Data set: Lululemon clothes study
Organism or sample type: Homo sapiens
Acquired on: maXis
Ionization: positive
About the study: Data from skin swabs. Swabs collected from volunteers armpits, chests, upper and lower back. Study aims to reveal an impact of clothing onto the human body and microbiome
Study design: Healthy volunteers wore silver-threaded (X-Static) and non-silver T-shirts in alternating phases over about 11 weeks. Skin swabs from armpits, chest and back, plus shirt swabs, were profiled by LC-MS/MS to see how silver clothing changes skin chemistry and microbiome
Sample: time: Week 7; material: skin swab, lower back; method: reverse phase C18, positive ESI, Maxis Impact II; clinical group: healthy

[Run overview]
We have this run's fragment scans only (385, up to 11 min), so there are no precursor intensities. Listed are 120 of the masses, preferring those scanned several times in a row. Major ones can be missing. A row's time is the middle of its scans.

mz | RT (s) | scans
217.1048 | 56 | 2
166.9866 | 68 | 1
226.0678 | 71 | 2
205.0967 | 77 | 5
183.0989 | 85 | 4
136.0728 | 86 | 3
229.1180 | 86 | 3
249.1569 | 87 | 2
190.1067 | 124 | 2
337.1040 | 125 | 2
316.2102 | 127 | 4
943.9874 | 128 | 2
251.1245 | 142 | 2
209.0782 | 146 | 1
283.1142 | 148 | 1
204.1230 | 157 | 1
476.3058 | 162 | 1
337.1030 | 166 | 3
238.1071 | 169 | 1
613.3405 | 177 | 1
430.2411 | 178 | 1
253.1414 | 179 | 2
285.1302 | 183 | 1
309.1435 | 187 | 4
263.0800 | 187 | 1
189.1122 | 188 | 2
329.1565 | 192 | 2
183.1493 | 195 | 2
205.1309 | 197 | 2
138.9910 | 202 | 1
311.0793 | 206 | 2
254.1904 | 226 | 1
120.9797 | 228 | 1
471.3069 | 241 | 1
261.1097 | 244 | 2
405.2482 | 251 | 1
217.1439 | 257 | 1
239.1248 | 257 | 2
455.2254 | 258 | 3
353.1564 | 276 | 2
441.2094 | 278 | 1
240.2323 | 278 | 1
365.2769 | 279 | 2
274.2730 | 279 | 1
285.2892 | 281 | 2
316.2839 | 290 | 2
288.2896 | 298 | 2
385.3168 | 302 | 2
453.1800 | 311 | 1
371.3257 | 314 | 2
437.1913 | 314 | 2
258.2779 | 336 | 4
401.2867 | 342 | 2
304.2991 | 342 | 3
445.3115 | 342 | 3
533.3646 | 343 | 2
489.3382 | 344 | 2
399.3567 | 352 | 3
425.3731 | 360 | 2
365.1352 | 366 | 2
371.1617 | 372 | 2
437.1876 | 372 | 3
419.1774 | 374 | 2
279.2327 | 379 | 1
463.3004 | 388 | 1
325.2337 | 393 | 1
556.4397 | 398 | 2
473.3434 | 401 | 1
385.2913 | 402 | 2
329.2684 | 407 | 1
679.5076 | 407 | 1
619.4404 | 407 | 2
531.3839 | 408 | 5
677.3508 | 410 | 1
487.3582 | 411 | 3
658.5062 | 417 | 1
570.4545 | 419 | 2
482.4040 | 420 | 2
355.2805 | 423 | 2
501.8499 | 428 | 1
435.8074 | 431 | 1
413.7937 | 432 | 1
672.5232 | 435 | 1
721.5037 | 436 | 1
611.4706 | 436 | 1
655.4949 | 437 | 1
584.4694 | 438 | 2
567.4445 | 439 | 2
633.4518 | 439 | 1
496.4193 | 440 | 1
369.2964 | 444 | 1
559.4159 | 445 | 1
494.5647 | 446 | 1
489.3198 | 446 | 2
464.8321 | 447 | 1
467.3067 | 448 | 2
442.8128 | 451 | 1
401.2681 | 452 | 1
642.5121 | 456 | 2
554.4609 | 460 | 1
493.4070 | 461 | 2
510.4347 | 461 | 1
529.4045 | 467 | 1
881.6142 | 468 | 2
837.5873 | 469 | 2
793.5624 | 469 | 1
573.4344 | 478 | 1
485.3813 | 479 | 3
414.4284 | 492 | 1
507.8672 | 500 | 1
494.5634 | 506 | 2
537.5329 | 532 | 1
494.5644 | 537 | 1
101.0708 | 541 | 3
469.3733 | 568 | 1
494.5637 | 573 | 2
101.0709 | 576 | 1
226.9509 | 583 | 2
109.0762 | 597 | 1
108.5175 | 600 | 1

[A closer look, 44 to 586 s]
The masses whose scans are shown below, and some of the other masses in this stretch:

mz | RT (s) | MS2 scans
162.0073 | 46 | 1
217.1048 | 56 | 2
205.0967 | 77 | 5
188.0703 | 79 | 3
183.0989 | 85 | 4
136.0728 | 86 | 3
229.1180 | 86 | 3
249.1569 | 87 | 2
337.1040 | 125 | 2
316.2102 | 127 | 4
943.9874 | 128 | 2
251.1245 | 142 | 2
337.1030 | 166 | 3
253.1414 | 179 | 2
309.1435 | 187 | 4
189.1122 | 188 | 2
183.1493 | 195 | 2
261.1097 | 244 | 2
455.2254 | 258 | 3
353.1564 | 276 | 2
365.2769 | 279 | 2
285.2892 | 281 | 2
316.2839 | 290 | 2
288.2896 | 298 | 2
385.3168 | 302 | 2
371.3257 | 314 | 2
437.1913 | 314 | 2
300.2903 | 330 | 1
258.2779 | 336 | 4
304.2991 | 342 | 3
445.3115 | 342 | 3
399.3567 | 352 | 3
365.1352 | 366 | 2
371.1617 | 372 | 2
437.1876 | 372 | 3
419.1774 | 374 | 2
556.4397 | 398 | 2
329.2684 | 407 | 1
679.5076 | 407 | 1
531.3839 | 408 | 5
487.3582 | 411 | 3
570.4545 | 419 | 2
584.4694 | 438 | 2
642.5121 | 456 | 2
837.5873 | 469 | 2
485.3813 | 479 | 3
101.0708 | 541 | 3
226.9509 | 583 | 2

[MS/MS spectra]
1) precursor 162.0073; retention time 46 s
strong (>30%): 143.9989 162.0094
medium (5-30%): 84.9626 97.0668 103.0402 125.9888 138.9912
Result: Likely inorganic or metal-containing ion. Confidence 0.80.

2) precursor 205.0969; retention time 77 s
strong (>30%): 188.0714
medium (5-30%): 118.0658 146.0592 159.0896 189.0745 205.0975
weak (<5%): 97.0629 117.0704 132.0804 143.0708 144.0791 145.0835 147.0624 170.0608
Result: Tryptophan, C11H12N2O2, [M+H]+, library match (level 2). SMILES NC(Cc1c[nH]c2ccccc12)C(=O)O Alternative with the same formula: O=C(O)CNCc1c[nH]c2ccccc12. Belongs to Indoles and derivatives.
Fragment ions:
118.0658: C8H8N+ (C3H5NO2 lost)
132.0804: C9H10N+ (C2H3NO2 lost)
144.0791: C10H10N+ (CH3NO2 lost)
146.0592: C9H8NO+ (C2H5NO lost)
170.0608: C11H8NO+ (H2O + NH3 lost)
188.0714: C11H10NO2+ (NH3 lost)
205.0975: precursor

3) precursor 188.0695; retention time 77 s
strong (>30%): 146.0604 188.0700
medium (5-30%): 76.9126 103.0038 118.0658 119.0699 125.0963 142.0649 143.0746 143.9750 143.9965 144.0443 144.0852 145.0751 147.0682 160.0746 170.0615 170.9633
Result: Appears at about the same time as scan 2, and the two masses fit one molecule, C11H12N2O2, as [M+H]+ there and [M+H-NH3]+ here. The ion is then C11H10NO2+.
Fragment ions:
118.0658: C8H8N+ (C3H2O2 lost)
142.0649: C10H8N+ (CH2O2 lost)
144.0443: C9H6NO+ (C2H4O lost)
146.0604: C9H8NO+ (C2H2O lost)
160.0746: C10H10NO+ (CO lost)
170.0615: C11H8NO+ (H2O lost)
188.0700: precursor

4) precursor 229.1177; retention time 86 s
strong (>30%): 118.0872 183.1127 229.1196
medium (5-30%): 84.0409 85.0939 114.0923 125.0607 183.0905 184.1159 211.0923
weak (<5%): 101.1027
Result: Composition C10H17N2O4+; not identified further. Confidence 1.00. Likely class: Carboxylic acids and derivatives.
Fragment ions:
114.0923: C6H12NO+
118.0872: C5H12NO2+
125.0607: C7H9O2+
183.1127: C9H15N2O2+ (CH2O2 lost)
229.1196: precursor

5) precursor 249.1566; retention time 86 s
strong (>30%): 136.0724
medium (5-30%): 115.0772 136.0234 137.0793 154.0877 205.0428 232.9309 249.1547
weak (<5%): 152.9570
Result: Composition C12H22N2NaO2+; not identified further. Confidence 0.98.
Fragment ions:
115.0772: C6H11O2+
136.0724: C6H11NNaO+
154.0877: C8H12NO2+ (C4H10NNa lost)
249.1547: precursor

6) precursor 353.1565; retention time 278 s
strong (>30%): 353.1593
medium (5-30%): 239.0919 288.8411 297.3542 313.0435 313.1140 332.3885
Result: Tentative composition C16H26NaO7+. Another ion of the same compound would help confirm this.

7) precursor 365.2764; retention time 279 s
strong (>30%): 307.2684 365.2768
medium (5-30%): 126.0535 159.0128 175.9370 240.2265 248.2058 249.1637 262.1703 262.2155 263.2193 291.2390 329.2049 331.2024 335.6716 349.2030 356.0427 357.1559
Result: Tentative composition C19H38N2NaO3+. Some main peaks are unassigned, so the spectrum may be mixed.

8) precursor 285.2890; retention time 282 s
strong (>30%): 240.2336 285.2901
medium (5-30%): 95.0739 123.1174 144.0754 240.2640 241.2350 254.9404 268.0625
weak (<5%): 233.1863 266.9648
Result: Tentative composition C17H37N2O+. Confidence 0.63.
Structure candidates for C17H36N2O [M+H]+, most likely first:
N-[2-(dimethylamino)ethyl]tridecanamide, CCCCCCCCCCCCC(=O)NCCN(C)C, p=33%
N-[3-(Dimethylamino)propyl]dodecanamide, CCCCCCCCCCCC(=O)NCCCN(C)C, p=7%
other, p=60%
Fragment ions:
123.1174: C9H15+
240.2336: C15H30NO+ (C2H7N lost)
285.2901: precursor

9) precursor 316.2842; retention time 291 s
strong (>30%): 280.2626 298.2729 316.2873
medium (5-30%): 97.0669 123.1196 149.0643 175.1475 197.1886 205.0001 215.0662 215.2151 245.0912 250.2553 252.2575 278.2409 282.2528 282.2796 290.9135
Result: Composition C18H38NO3+; not identified further. Confidence 0.97.
Fragment ions:
197.1886: C13H25O+
250.2553: C17H32N+
280.2626: C18H34NO+ (2 H2O lost)
298.2729: C18H36NO2+ (H2O lost)
316.2873: precursor

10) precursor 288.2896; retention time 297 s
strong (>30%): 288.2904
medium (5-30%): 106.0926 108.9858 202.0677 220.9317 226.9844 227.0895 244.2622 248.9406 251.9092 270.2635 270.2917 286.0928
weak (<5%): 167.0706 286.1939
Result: Tentative composition C17H38NO2+. A better scan would help confirm this.

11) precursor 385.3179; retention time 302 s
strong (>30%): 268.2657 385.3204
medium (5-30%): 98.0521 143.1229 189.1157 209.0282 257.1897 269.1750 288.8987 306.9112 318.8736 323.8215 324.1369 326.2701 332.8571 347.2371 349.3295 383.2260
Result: Tentative composition C20H41N4O3+. A better scan would help confirm this. Some main peaks are unassigned, so the spectrum may be mixed.

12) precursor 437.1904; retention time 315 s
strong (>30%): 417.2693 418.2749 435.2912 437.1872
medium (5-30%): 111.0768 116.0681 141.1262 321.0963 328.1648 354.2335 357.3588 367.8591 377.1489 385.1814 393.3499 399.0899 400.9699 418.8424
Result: Tentative composition C24H30NaO6+. Another ion of the same compound would help confirm this. Some main peaks are unassigned, so the spectrum may be mixed.

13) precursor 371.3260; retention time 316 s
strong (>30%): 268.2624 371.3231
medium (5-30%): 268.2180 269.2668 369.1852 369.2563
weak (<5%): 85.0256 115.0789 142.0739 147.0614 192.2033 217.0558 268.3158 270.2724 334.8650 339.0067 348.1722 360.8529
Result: Composition C21H43N2O3+; not identified further. A better scan would help confirm this. Confidence 0.95.
Fragment ions:
268.2624: C17H34NO+
371.3231: precursor

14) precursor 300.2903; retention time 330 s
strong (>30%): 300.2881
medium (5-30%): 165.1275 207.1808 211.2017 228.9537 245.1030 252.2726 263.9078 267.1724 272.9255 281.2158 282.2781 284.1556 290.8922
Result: C18H38NO2+; most likely C18H37NO2 as [M+H]+. No structure assigned.

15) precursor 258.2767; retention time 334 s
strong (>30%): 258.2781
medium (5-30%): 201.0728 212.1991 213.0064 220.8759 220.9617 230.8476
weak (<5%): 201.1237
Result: Tentative composition C16H36NO+. A better scan would help confirm this.

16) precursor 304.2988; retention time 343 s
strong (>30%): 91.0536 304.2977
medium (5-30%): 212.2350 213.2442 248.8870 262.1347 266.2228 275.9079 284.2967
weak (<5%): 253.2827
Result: Composition C21H38N+; not identified further. Confidence 1.00. Likely class: Benzene and substituted derivatives.
Fragment ions:
91.0536: C7H7+
212.2350: C14H30N+ (C7H8 lost)
304.2977: precursor

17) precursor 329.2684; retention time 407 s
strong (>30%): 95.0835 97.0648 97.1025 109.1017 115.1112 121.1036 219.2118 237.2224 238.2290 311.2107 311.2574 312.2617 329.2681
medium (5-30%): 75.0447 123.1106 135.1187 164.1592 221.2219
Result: Composition C19H37O4+; not identified further. Confidence 0.97.
Fragment ions:
75.0447: C3H7O2+
97.0648: C6H9O+
97.1025: C7H13+
109.1017: C8H13+
115.1112: C7H15O+
135.1187: C10H15+
219.2118: C16H27+
237.2224: C16H29O+ (C3H8O3 lost)
311.2574: C19H35O3+ (H2O lost)
329.2681: precursor

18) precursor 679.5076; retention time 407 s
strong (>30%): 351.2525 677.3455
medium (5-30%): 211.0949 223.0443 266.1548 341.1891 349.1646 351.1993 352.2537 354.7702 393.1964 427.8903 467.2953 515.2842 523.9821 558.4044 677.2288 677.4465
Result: Tentative composition C38H72NaO8+. Another ion of the same compound would help confirm this.

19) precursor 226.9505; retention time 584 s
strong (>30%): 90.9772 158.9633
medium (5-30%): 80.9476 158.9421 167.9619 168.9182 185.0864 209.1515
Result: Likely salt cluster ion. Confidence 0.80.

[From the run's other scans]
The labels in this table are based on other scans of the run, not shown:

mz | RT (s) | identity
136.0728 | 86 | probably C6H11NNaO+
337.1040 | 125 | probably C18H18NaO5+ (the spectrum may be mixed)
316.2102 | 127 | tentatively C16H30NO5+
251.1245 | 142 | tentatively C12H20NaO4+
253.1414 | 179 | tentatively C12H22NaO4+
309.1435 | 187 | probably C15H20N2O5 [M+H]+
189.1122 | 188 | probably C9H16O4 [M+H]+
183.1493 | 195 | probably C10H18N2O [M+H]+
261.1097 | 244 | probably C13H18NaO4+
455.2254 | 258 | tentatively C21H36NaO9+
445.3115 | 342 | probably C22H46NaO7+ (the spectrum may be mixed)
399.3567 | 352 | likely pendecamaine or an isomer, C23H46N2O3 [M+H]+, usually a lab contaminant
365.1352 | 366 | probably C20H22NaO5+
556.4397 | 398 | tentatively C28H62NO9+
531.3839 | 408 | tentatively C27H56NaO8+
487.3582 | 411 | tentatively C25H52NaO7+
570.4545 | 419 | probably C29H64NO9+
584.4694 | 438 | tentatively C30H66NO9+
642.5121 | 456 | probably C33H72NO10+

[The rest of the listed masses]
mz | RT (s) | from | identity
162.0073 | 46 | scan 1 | probably an inorganic or metal-containing ion
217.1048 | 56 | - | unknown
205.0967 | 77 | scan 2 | putatively Tryptophan or an isomer, C11H12N2O2 [M+H]+
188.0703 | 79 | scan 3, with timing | probably [M+H-NH3]+ of the molecule that gives 205.0967 (putatively Tryptophan or an isomer)
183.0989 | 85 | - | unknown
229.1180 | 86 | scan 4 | C10H17N2O4+
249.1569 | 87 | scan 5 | C12H22N2NaO2+
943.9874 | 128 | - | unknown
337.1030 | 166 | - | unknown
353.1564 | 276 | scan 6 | tentatively C16H26NaO7+
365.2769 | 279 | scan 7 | tentatively C19H38N2NaO3+ (the spectrum may be mixed)
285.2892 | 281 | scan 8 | tentatively C17H37N2O+
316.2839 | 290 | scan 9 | C18H38NO3+
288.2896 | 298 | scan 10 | tentatively C17H38NO2+
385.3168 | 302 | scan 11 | tentatively C20H41N4O3+ (the spectrum may be mixed)
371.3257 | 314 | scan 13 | probably C21H43N2O3+
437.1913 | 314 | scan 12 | tentatively C24H30NaO6+ (the spectrum may be mixed)
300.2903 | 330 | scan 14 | probably C18H37NO2 [M+H]+
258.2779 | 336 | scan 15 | tentatively C16H36NO+
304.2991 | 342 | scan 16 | C21H38N+
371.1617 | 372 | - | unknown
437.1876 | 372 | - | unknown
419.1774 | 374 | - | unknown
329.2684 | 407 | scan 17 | C19H37O4+
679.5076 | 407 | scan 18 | tentatively C38H72NaO8+
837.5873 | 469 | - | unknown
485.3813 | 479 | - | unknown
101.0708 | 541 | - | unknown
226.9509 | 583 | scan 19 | probably a salt cluster ion

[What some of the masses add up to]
- At 77 s, 2 masses probably come from one molecule, putatively Tryptophan or an isomer (C11H12N2O2): 205.0967 [M+H]+ and 188.0703 [M+H-NH3]+.